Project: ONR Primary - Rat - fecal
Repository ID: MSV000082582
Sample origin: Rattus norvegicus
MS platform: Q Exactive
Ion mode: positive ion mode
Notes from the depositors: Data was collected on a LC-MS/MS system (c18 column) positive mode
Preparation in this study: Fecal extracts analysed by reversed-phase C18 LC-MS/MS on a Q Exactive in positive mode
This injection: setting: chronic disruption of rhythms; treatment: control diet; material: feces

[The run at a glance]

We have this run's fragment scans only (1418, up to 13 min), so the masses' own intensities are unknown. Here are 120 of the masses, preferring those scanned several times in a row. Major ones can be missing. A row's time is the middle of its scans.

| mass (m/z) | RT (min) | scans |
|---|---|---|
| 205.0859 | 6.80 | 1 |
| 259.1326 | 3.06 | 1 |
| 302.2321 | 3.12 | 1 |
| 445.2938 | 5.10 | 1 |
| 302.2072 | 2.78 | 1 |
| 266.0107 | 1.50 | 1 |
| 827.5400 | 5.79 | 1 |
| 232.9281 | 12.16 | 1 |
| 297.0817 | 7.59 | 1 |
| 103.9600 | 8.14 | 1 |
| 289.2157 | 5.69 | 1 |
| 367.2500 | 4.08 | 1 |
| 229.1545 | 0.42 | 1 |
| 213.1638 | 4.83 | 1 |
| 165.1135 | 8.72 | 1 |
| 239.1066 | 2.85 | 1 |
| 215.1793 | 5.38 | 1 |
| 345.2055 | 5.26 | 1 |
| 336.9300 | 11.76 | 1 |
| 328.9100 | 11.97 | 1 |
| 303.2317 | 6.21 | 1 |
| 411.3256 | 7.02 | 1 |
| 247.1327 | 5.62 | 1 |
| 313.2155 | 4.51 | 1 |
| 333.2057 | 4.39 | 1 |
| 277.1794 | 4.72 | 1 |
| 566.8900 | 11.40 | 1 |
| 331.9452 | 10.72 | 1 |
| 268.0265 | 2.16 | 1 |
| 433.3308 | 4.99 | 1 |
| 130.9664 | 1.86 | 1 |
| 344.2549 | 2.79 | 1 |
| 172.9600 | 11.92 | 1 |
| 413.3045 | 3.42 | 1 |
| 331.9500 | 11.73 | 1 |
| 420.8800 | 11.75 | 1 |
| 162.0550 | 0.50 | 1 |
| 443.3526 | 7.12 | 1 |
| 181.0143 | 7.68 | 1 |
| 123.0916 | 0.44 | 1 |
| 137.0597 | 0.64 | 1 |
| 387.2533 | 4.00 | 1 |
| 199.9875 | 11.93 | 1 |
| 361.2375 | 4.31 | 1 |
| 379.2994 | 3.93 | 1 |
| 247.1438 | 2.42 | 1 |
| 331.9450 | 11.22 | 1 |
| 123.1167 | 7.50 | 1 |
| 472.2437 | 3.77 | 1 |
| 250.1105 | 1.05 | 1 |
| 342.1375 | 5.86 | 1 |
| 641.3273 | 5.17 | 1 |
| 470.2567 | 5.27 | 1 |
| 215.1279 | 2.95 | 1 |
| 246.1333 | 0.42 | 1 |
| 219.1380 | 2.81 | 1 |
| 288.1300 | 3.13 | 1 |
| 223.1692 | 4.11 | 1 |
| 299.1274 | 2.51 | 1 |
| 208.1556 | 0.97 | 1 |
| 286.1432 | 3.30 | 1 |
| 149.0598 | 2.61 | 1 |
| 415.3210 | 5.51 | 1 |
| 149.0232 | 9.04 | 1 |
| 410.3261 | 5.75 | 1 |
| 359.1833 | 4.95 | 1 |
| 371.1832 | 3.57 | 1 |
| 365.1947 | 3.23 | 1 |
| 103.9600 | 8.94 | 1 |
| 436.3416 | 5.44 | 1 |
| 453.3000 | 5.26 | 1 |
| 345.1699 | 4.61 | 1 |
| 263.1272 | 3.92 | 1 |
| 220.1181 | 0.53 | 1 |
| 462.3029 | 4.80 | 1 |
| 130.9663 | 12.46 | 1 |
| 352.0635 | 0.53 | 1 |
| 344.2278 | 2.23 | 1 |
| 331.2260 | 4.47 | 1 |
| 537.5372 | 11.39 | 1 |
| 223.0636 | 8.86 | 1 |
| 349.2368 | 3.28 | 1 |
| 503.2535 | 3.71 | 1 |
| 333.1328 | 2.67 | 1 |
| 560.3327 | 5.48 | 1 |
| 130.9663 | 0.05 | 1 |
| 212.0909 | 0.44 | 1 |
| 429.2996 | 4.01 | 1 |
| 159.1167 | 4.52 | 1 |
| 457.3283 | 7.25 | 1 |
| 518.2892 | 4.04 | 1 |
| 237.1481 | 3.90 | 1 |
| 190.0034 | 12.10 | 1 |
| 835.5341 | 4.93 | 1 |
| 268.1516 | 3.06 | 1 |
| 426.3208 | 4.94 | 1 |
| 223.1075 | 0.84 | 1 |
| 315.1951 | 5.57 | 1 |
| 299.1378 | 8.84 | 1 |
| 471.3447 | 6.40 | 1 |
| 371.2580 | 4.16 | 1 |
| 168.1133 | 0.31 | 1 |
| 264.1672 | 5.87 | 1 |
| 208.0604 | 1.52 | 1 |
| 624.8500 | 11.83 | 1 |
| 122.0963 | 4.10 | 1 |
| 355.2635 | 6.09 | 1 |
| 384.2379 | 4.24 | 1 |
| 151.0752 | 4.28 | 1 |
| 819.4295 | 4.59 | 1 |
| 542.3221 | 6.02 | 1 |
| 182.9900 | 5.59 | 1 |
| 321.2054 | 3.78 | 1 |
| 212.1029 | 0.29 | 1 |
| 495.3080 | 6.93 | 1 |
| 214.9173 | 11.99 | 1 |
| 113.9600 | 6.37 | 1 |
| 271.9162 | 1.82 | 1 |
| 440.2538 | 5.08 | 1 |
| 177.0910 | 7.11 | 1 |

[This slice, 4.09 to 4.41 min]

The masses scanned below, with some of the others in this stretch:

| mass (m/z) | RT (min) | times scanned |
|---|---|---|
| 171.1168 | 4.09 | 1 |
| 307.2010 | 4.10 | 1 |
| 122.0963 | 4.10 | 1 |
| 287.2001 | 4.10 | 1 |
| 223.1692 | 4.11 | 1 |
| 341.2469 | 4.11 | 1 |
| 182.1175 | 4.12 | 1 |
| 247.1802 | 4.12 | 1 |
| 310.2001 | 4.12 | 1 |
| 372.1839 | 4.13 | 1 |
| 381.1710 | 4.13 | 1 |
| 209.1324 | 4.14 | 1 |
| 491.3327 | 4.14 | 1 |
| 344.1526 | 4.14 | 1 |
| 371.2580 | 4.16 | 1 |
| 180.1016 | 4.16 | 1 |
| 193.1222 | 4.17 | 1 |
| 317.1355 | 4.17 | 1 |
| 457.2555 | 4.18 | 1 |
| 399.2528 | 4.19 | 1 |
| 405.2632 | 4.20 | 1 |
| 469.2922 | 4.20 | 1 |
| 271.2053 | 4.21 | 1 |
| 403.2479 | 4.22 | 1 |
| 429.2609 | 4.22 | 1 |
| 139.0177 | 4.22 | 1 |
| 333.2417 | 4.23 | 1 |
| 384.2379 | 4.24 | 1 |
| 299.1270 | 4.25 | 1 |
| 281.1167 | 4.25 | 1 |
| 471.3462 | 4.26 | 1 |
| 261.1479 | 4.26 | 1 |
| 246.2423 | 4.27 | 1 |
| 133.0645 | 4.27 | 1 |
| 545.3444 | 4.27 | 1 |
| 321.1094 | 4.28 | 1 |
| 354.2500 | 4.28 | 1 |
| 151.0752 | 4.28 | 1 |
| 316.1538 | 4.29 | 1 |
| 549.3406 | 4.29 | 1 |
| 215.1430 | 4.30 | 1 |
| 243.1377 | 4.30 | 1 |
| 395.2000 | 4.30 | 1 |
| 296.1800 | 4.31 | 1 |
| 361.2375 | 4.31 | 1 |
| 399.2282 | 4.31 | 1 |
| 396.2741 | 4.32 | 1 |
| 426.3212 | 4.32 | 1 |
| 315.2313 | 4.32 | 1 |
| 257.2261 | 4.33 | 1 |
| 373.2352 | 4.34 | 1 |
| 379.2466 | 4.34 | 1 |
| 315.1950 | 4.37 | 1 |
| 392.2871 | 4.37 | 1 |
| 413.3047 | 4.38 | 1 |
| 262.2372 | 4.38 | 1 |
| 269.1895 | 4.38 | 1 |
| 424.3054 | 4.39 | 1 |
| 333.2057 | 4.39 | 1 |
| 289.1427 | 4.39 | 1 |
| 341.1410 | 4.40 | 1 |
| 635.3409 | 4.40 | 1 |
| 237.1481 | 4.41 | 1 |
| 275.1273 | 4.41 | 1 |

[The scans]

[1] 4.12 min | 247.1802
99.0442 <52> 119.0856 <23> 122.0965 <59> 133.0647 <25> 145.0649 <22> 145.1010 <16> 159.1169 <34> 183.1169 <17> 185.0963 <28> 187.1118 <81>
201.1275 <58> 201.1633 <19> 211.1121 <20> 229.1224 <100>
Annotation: The ion is C15H23N2O+. A better scan would help confirm this. Confidence 0.96.
Fragment ions: m/z 119.0856 C9H11+; m/z 122.0965 C8H12N+; m/z 133.0647 C9H9O+; m/z 145.0649 C10H9O+; m/z 145.1010 C11H13+; m/z 159.1169 C12H15+ (loss of C3H8N2O); m/z 183.1169 C14H15+; m/z 187.1118 C13H15O+ (loss of C2H8N2); m/z 201.1275 C14H17O+ (loss of CH6N2)

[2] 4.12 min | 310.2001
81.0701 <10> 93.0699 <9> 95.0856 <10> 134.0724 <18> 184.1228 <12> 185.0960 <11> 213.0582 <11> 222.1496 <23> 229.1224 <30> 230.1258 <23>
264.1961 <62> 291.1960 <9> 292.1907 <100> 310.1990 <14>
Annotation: Tentative formulas, best first: C17H28NO4+ 0.89. If right, neutral C17H27NO4, [M+H]+. Under C17H28NO4+: fragments: 292.1907 C17H26NO3+, 264.1961 C16H26NO2+, 229.1224 C15H17O2+, 222.1496 C13H20NO2+, 95.0856 C7H11+, 93.0699 C7H9+, 81.0701 C6H9+. Losses from the precursor: H2O to 292.1907, CH2O2 to 264.1961.

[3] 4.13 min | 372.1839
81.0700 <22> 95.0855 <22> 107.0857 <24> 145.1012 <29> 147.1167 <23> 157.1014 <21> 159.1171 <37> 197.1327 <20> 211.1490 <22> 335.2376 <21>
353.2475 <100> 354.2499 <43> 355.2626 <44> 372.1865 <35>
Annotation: Fragments with one fitting formula: 159.1171 C12H15+, 157.1014 C12H13+, 147.1167 C11H15+, 145.1012 C11H13+, 107.0857 C8H11+, 95.0855 C7H11+, 81.0700 C6H9+.

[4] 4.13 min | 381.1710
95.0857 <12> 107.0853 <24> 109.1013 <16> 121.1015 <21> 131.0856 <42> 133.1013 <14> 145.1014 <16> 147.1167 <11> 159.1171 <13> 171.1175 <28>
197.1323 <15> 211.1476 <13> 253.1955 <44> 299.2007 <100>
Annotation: Fragments with one fitting formula: 171.1175 C13H15+, 159.1171 C12H15+, 147.1167 C11H15+, 145.1014 C11H13+, 133.1013 C10H13+, 131.0856 C10H11+, 121.1015 C9H13+, 109.1013 C8H13+, 107.0853 C8H11+, 95.0857 C7H11+.

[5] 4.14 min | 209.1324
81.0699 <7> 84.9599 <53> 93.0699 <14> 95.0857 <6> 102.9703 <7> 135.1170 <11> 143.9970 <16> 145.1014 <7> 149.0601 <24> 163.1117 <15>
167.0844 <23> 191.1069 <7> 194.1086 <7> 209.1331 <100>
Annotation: Best ion formula, uncertain: C16H17+. A better scan would help confirm this.

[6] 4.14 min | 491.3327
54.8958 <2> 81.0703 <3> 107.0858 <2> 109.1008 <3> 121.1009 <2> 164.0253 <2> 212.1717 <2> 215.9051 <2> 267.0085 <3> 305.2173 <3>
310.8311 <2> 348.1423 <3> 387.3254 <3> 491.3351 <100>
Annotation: Best ion formula, uncertain: C27H48NaO6+. This ion alone may not settle the call.

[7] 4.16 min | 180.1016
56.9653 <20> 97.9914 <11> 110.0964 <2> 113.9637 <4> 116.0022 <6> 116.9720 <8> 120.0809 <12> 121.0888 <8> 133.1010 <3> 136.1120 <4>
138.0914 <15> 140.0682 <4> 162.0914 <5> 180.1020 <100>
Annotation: The ion is C10H14NO2+.

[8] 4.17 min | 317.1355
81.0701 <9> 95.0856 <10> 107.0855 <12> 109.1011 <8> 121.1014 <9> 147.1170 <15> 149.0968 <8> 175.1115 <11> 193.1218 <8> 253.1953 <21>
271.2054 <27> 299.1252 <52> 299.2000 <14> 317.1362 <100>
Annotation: C16H22NaO5+; most likely C16H22O5 as [M+Na]+. No structure assigned. Confidence 0.74.
Fragment ions: m/z 81.0701 C6H9+; m/z 95.0856 C7H11+; m/z 107.0855 C8H11+; m/z 109.1011 C8H13+; m/z 121.1014 C9H13+; m/z 147.1170 C11H15+; m/z 149.0968 C10H13O+; m/z 175.1115 C12H15O+; m/z 193.1218 C12H17O2+; m/z 299.1252 C16H20NaO4+ (loss of H2O); m/z 317.1362 C16H22NaO5+ precursor

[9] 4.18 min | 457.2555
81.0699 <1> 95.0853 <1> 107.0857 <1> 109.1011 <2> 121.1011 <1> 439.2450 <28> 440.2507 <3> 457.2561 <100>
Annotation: C25H38NaO6+; most likely C25H38O6 as [M+Na]+. No structure assigned. Confidence 0.89.
Fragment ions: m/z 81.0699 C6H9+; m/z 95.0853 C7H11+; m/z 107.0857 C8H11+; m/z 109.1011 C8H13+; m/z 121.1011 C9H13+; m/z 439.2450 C25H36NaO5+ (loss of H2O); m/z 457.2561 C25H38NaO6+ precursor

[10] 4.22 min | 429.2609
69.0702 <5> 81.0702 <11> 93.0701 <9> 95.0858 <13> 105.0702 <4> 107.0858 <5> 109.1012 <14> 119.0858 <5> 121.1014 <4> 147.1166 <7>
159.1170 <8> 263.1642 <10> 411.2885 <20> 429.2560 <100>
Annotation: Fragments with one fitting formula: 159.1170 C12H15+, 147.1166 C11H15+, 121.1014 C9H13+, 119.0858 C9H11+, 109.1012 C8H13+, 107.0858 C8H11+, 105.0702 C8H9+, 95.0858 C7H11+, 93.0701 C7H9+, 81.0702 C6H9+, 69.0702 C5H9+.

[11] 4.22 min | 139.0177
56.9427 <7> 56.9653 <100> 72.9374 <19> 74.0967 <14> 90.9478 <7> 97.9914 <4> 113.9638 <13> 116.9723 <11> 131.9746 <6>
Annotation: Likely inorganic or metal-containing ion. Confidence 0.80.

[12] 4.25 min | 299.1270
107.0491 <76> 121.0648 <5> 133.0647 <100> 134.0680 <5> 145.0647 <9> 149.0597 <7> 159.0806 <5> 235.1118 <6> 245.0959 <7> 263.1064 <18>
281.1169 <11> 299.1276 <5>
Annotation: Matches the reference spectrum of Enterolactone. Formula C18H18O4, ion [M+H]+, structure O=C1OCC(Cc2cccc(O)c2)C1Cc1cccc(O)c1.
Fragment ions: m/z 107.0491 C7H7O+ from *Cc1cccc(O)c1; m/z 121.0648 C8H9O+; m/z 133.0647 C9H9O+; m/z 145.0647 C10H9O+; m/z 149.0597 C9H9O2+; m/z 159.0806 C11H11O+; m/z 235.1118 C17H15O+ (loss of CH2O2 + H2O); m/z 245.0959 C18H13O+ (loss of 3 H2O); m/z 263.1064 C18H15O2+ (loss of 2 H2O); m/z 281.1169 C18H17O3+ (loss of H2O); m/z 299.1276 C18H19O4+ precursor

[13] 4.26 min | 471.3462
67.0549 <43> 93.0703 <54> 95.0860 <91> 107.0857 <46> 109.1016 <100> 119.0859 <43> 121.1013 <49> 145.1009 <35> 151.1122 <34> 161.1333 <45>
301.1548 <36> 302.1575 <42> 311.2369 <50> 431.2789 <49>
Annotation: C30H47O4+; most likely C30H46O4 as [M+H]+. No structure assigned. Confidence 0.84.
Fragment ions: m/z 67.0549 C5H7+; m/z 93.0703 C7H9+; m/z 95.0860 C7H11+; m/z 107.0857 C8H11+; m/z 109.1016 C8H13+; m/z 119.0859 C9H11+; m/z 121.1013 C9H13+; m/z 145.1009 C11H13+; m/z 151.1122 C10H15O+; m/z 161.1333 C12H17+; m/z 311.2369 C22H31O+
Possible structures for C30H46O4 [M+H]+ (probability): CC(C1OC(C)(C)C(O)C1O)C1CCC2(C)C3=CCC4C(C)(C)C(=O)CCC4(C)C3=CCC12C: 7%; CC(C)=CC(=O)C(O)C(C)C1C(O)CC2(C)C3CCC4C(C)(C)C(=O)CCC45CC35CCC12C: 4%; not listed: 89%

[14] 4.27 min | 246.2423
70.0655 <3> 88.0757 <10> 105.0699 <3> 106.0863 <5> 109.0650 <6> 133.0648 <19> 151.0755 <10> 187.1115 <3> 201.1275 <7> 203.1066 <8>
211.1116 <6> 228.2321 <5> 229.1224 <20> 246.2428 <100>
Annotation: The ion is C14H32NO2+.

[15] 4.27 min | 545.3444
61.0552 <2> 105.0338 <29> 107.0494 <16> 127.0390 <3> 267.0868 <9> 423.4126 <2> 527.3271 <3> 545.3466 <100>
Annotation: Best ion formula, uncertain: C30H50NaO7+. A better scan would help confirm this. Confidence 0.70.
Fragment ions: m/z 105.0338 C7H5O+; m/z 107.0494 C7H7O+; m/z 127.0390 C6H7O3+; m/z 267.0868 C13H15O6+; m/z 545.3466 C30H50NaO7+ precursor

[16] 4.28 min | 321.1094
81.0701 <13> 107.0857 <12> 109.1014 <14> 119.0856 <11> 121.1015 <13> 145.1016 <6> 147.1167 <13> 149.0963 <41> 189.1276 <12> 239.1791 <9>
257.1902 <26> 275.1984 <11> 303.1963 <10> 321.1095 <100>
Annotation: Comes out with scan 12, and together they fit one molecule, C18H18O4, as [M+H]+ there and [M+Na]+ here. So this ion is probably C18H18NaO4+.
Fragment ions: m/z 81.0701 C6H9+; m/z 107.0857 C8H11+; m/z 109.1014 C8H13+; m/z 119.0856 C9H11+; m/z 121.1015 C9H13+; m/z 145.1016 C11H13+; m/z 147.1167 C11H15+; m/z 149.0963 C10H13O+; m/z 321.1095 C18H18NaO4+ precursor
Possible structures for C18H18O4 [M+Na]+ (probability): metochalcone, COc1ccc(C=CC(=O)c2ccc(OC)cc2OC)cc1: 21%; 5,7-dimethoxy-8-methyl-2-phenyl-2,3-dihydrochromen-4-one, COc1cc(OC)c2c(c1C)OC(c1ccccc1)CC2=O: 3%; not listed: 76%

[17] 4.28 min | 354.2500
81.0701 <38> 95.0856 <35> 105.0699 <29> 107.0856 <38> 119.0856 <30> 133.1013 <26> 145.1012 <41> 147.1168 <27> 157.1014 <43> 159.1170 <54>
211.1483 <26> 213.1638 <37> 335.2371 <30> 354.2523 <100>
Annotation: Best ion formula, uncertain: C24H33O2+. What was isolated is the M+1 isotope of that ion. Confidence 0.71.

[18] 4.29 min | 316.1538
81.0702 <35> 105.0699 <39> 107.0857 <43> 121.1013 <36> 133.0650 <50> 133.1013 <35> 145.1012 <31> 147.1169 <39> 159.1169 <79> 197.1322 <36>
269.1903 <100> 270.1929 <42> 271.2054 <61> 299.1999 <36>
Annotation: Comes out with scan 12, and together they fit one molecule, C18H18O4, as [M+H]+ there and [M+NH4]+ here. The ion is then C18H22NO4+.
Fragment ions: m/z 81.0702 C6H9+; m/z 105.0699 C8H9+; m/z 107.0857 C8H11+; m/z 121.1013 C9H13+; m/z 133.0650 C9H9O+; m/z 133.1013 C10H13+; m/z 145.1012 C11H13+; m/z 147.1169 C11H15+; m/z 159.1169 C12H15+; m/z 197.1322 C15H17+

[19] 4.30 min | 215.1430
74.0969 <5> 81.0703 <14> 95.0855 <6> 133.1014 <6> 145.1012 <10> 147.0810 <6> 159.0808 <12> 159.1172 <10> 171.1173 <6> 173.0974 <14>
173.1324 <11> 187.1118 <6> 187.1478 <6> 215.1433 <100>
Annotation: The ion is C15H19O+. Confidence 1.00.
Fragment ions: m/z 81.0703 C6H9+; m/z 95.0855 C7H11+; m/z 133.1014 C10H13+ (loss of C5H6O); m/z 145.1012 C11H13+ (loss of C4H6O); m/z 147.0810 C10H11O+ (loss of C5H8); m/z 159.0808 C11H11O+ (loss of C4H8); m/z 159.1172 C12H15+ (loss of C3H4O); m/z 171.1173 C13H15+ (loss of C2H4O); m/z 173.1324 C13H17+ (loss of C2H2O); m/z 187.1118 C13H15O+ (loss of C2H4); m/z 187.1478 C14H19+ (loss of CO); m/z 215.1433 C15H19O+ precursor

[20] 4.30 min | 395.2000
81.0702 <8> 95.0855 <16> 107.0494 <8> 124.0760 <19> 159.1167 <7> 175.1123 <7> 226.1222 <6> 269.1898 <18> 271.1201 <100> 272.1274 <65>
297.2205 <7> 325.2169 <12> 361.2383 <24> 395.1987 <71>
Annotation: Fragments with one fitting formula: 159.1167 C12H15+, 124.0760 C7H10NO+, 107.0494 C7H7O+, 95.0855 C7H11+, 81.0702 C6H9+.

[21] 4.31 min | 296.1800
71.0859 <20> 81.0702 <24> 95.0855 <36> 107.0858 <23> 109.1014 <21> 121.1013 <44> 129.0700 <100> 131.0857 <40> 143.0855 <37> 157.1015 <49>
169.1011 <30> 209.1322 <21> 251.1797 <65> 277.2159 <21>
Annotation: Fragments with one fitting formula: 131.0857 C10H11+, 121.1013 C9H13+, 109.1014 C8H13+, 107.0858 C8H11+, 95.0855 C7H11+, 81.0702 C6H9+, 71.0859 C5H11+.

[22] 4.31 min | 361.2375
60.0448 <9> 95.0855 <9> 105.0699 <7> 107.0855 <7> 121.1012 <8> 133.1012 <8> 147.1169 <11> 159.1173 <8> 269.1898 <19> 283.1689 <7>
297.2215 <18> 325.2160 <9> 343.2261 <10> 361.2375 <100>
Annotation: C22H33O4+; most likely C22H32O4 as [M+H]+. No structure assigned. Confidence 0.82.
Fragment ions: m/z 95.0855 C7H11+; m/z 105.0699 C8H9+; m/z 107.0855 C8H11+; m/z 121.1012 C9H13+; m/z 133.1012 C10H13+; m/z 147.1169 C11H15+; m/z 159.1173 C12H15+; m/z 269.1898 C19H25O+ (loss of C3H8O3); m/z 283.1689 C19H23O2+; m/z 297.2215 C21H29O+ (loss of CH2O2 + H2O); m/z 325.2160 C22H29O2+ (loss of 2 H2O); m/z 343.2261 C22H31O3+ (loss of H2O); m/z 361.2375 C22H33O4+ precursor
Possible structures for C22H32O4 [M+H]+ (probability): CC(C(=O)O)C1CCC2C3CCC4CC5CCC4(C)C3(O5)C(=O)CC12C: 9%; CC(C(=O)O)C1CCC2C3CCC4CC(=O)CCC4(C)C3C(=O)CC12C: 4%; CC(C(=O)O)C1CCC2C3CC(=O)C4CC(=O)CCC4(C)C3CCC12C (in silico): 3%; not listed: 84%

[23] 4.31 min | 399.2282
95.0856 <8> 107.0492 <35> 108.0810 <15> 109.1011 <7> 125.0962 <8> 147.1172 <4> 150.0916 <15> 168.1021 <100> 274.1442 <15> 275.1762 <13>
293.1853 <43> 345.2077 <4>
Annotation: C23H31N2O4+; most likely C23H30N2O4 as [M+H]+. No structure assigned. Confidence 0.82.
Fragment ions: m/z 95.0856 C7H11+; m/z 107.0492 C7H7O+; m/z 108.0810 C7H10N+; m/z 109.1011 C8H13+; m/z 125.0962 C8H13O+; m/z 147.1172 C11H15+; m/z 150.0916 C9H12NO+; m/z 168.1021 C9H14NO2+; m/z 274.1442 C16H20NO3+; m/z 275.1762 C16H23N2O2+; m/z 293.1853 C16H25N2O3+

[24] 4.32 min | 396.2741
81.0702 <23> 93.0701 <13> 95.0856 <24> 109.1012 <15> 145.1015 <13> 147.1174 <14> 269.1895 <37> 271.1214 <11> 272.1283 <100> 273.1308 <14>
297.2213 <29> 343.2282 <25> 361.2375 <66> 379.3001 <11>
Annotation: C22H38NO5+; most likely C22H34O5 as [M+NH4]+. No structure assigned. Confidence 0.98.
Fragment ions: m/z 81.0702 C6H9+; m/z 93.0701 C7H9+; m/z 95.0856 C7H11+; m/z 109.1012 C8H13+; m/z 145.1015 C11H13+; m/z 147.1174 C11H15+; m/z 269.1895 C19H25O+; m/z 297.2213 C21H29O+; m/z 343.2282 C22H31O3+ (loss of 2 H2O + NH3); m/z 361.2375 C22H33O4+ (loss of H2O + NH3)

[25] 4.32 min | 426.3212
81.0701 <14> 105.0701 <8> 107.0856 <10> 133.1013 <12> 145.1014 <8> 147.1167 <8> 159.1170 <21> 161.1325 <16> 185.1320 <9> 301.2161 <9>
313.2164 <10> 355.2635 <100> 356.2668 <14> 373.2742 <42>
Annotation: [M+NH4]+ of C24H40O5, probably Muricholic acid, CC(CCC(=O)O)C1CCC2C3C(O)C(O)C4CC(O)CCC4(C)C3CCC12C. Confidence 0.72.
Fragment ions: m/z 81.0701 C6H9+; m/z 105.0701 C8H9+; m/z 107.0856 C8H11+; m/z 133.1013 C10H13+; m/z 145.1014 C11H13+; m/z 147.1167 C11H15+; m/z 159.1170 C12H15+; m/z 161.1325 C12H17+; m/z 185.1320 C14H17+; m/z 313.2164 C21H29O2+; m/z 355.2635 C24H35O2+; m/z 373.2742 C24H37O3+ (loss of 2 H2O + NH3)
Possible structures for C24H40O5 [M+NH4]+ (probability): Muricholic acid, CC(CCC(=O)O)C1CCC2C3C(O)C(O)C4CC(O)CCC4(C)C3CCC12C: 72%; CC(CCC(=O)O)C1CCC2C3C(O)CC4CC(O)CCC4(C)C3C(O)CC12C: 5%; not listed: 23%

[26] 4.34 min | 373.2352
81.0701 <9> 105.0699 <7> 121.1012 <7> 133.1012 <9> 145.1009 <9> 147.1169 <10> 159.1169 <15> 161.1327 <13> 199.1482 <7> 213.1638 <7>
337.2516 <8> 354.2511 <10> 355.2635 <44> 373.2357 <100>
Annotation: Best ion formula, uncertain: C21H34NaO4+. Confidence 0.50.
Fragment ions: m/z 81.0701 C6H9+; m/z 105.0699 C8H9+; m/z 121.1012 C9H13+; m/z 133.1012 C10H13+; m/z 145.1009 C11H13+; m/z 147.1169 C11H15+; m/z 159.1169 C12H15+; m/z 161.1327 C12H17+; m/z 199.1482 C15H19+; m/z 213.1638 C16H21+; m/z 373.2357 C21H34NaO4+ precursor
Possible structures for C21H34O4 [M+Na]+ (probability): Tetrahydrocorticosterone, CC12CC(O)C3C(CCC4CC(O)CCC43C)C1CCC2C(=O)CO: 38%; not listed: 62%

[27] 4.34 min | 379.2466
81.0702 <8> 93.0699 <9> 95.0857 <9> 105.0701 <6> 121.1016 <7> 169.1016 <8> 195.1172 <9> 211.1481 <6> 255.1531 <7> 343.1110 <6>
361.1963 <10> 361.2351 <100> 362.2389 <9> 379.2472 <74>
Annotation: Comes out with scan 24, and the two masses fit one molecule, C22H34O5, as [M+NH4]+ there and [M+H]+ here. From this scan alone: Best ion formula, uncertain: C20H36NaO5+. A better scan would help confirm this. Confidence 0.87.
Fragment ions: m/z 81.0702 C6H9+; m/z 93.0699 C7H9+; m/z 95.0857 C7H11+; m/z 105.0701 C8H9+; m/z 121.1016 C9H13+; m/z 169.1016 C13H13+; m/z 195.1172 C15H15+; m/z 361.2351 C20H34NaO4+ (loss of H2O); m/z 379.2472 C20H36NaO5+ precursor

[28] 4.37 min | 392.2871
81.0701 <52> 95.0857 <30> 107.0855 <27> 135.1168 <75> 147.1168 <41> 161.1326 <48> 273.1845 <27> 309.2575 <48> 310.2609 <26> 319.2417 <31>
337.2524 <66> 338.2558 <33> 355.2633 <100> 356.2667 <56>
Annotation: Likely 12-Ketolithocholic acid, CC(CCC(=O)O)C1CCC2C3CCC4CC(O)CCC4(C)C3CC(=O)C12C or a close isomer (C24H38O4, [M+H]+). What was isolated is the M+1 isotope of that ion. Confidence 0.78.

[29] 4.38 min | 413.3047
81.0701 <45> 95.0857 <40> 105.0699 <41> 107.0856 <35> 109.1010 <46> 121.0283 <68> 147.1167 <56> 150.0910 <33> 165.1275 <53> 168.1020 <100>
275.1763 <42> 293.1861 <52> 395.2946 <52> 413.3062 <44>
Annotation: C27H41O3+; most likely C27H40O3 as [M+H]+. No structure assigned. Confidence 0.75.
Fragment ions: m/z 81.0701 C6H9+; m/z 95.0857 C7H11+; m/z 105.0699 C8H9+; m/z 107.0856 C8H11+; m/z 109.1010 C8H13+; m/z 121.0283 C7H5O2+; m/z 147.1167 C11H15+; m/z 165.1275 C11H17O+; m/z 395.2946 C27H39O2+ (loss of H2O); m/z 413.3062 C27H41O3+ precursor
Possible structures (probability): Calcipotriol, C=C1C(=CC=C2CCCC3(C)C2CCC3C(C)C=CC(O)C2CC2)CC(O)CC1O as [M+H]+: 40%; CC(CCC(=O)C(C)(C)O)C1CCC2C3=CC=C4CC(O)CC(O)C4(C)C3CCC21C as [M+H-H2O]+: 8%; dihydroxy-24-oxocalciol, C=C1C(=CC=C2CCCC3(C)C2CCC3C(C)CCC(=O)C(C)(C)O)CC(O)CC1O as [M+H-H2O]+: 4%; not listed: 48%

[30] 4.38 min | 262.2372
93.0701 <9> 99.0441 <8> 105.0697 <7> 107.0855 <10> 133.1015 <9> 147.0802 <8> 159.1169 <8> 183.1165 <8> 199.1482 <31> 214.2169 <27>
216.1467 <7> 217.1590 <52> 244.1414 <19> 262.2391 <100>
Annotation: The ion is C14H32NO3+. A better scan would help confirm this.

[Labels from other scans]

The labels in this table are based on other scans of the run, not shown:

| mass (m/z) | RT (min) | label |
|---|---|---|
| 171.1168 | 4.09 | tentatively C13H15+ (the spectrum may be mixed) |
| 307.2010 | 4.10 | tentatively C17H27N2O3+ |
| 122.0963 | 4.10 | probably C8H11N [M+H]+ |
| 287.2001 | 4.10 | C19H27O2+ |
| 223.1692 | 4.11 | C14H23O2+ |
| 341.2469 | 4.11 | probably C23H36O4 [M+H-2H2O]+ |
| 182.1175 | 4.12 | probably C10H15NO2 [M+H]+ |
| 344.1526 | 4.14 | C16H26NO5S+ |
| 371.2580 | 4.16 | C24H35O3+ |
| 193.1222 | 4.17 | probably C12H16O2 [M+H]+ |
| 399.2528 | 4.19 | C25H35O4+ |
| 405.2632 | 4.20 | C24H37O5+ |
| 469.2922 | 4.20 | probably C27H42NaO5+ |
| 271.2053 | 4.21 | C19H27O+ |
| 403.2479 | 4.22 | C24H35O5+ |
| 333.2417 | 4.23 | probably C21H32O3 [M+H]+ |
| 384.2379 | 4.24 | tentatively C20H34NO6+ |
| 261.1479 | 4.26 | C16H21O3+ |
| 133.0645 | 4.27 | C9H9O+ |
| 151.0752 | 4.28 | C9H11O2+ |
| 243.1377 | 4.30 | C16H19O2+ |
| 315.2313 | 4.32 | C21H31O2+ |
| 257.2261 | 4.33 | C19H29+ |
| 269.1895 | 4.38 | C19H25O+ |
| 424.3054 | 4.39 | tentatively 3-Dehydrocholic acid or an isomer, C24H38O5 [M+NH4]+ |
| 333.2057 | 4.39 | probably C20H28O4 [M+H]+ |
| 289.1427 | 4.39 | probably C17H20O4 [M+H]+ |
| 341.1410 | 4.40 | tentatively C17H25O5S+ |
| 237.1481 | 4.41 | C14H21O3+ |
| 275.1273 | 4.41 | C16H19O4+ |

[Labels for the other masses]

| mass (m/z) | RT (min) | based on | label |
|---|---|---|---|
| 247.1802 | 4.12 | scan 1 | probably C15H23N2O+ |
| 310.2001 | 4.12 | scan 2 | unassigned |
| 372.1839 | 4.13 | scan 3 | unassigned |
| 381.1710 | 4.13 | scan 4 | unassigned |
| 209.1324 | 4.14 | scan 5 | tentatively C16H17+ |
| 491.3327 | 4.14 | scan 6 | tentatively C27H48NaO6+ |
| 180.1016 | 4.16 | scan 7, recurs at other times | probably C10H14NO2+ (perhaps background, or a peak's tail) |
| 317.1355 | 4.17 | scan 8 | probably C16H22O5 [M+Na]+ |
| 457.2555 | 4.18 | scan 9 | probably C25H38O6 [M+Na]+ |
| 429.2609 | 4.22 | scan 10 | unassigned |
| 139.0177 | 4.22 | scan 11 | probably an inorganic or metal-containing ion |
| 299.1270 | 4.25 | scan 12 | putatively Enterolactone, C18H18O4 [M+H]+ |
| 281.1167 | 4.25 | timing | probably [M+H-H2O]+ of the molecule that gives 299.1270 (putatively Enterolactone) |
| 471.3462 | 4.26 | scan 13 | probably C30H46O4 [M+H]+ |
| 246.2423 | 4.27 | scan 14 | probably C14H32NO2+ |
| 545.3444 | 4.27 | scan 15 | tentatively C30H50NaO7+ |
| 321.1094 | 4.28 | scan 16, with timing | probably [M+Na]+ of the molecule that gives 299.1270 (putatively Enterolactone) |
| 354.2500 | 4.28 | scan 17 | perhaps an isotope peak of C24H33O2+ |
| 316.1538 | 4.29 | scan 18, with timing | probably [M+NH4]+ of the molecule that gives 299.1270 (putatively Enterolactone) |
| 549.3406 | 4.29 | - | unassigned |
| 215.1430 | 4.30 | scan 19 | C15H19O+ |
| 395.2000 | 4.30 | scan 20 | unassigned |
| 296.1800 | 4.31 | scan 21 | unassigned |
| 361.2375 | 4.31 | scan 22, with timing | probably [M+H-H2O]+ of the molecule that gives 396.2741 (C22H34O5) |
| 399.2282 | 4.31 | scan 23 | probably C23H30N2O4 [M+H]+ |
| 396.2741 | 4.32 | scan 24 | probably C22H34O5 [M+NH4]+ |
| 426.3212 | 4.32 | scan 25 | likely Muricholic acid, C24H40O5 [M+NH4]+ |
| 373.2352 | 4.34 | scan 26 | tentatively C21H34NaO4+ |
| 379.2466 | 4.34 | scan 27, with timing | tentatively C20H36NaO5+, though it may just be [M+H]+ of the molecule that gives 396.2741 (C22H34O5) |
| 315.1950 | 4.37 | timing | probably [M+H-H2O]+ of the molecule that gives 333.2057 (C20H28O4) |
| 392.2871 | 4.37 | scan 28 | perhaps an isotope peak of C24H39O4+ |
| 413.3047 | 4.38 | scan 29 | probably C27H40O3 [M+H]+ |
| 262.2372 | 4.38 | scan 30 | probably C14H32NO3+ |
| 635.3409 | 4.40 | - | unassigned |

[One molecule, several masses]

- At 4.25 min, 4 masses probably come from one molecule, putatively Enterolactone (C18H18O4): 299.1270 [M+H]+, 321.1094 [M+Na]+, 316.1538 [M+NH4]+ and 281.1167 [M+H-H2O]+.
- At 4.32 min, 2 masses probably come from one molecule, C22H34O5: 396.2741 [M+NH4]+ and 361.2375 [M+H-H2O]+.
- At 4.39 min, 2 masses probably come from one molecule, C20H28O4: 333.2057 [M+H]+ and 315.1950 [M+H-H2O]+.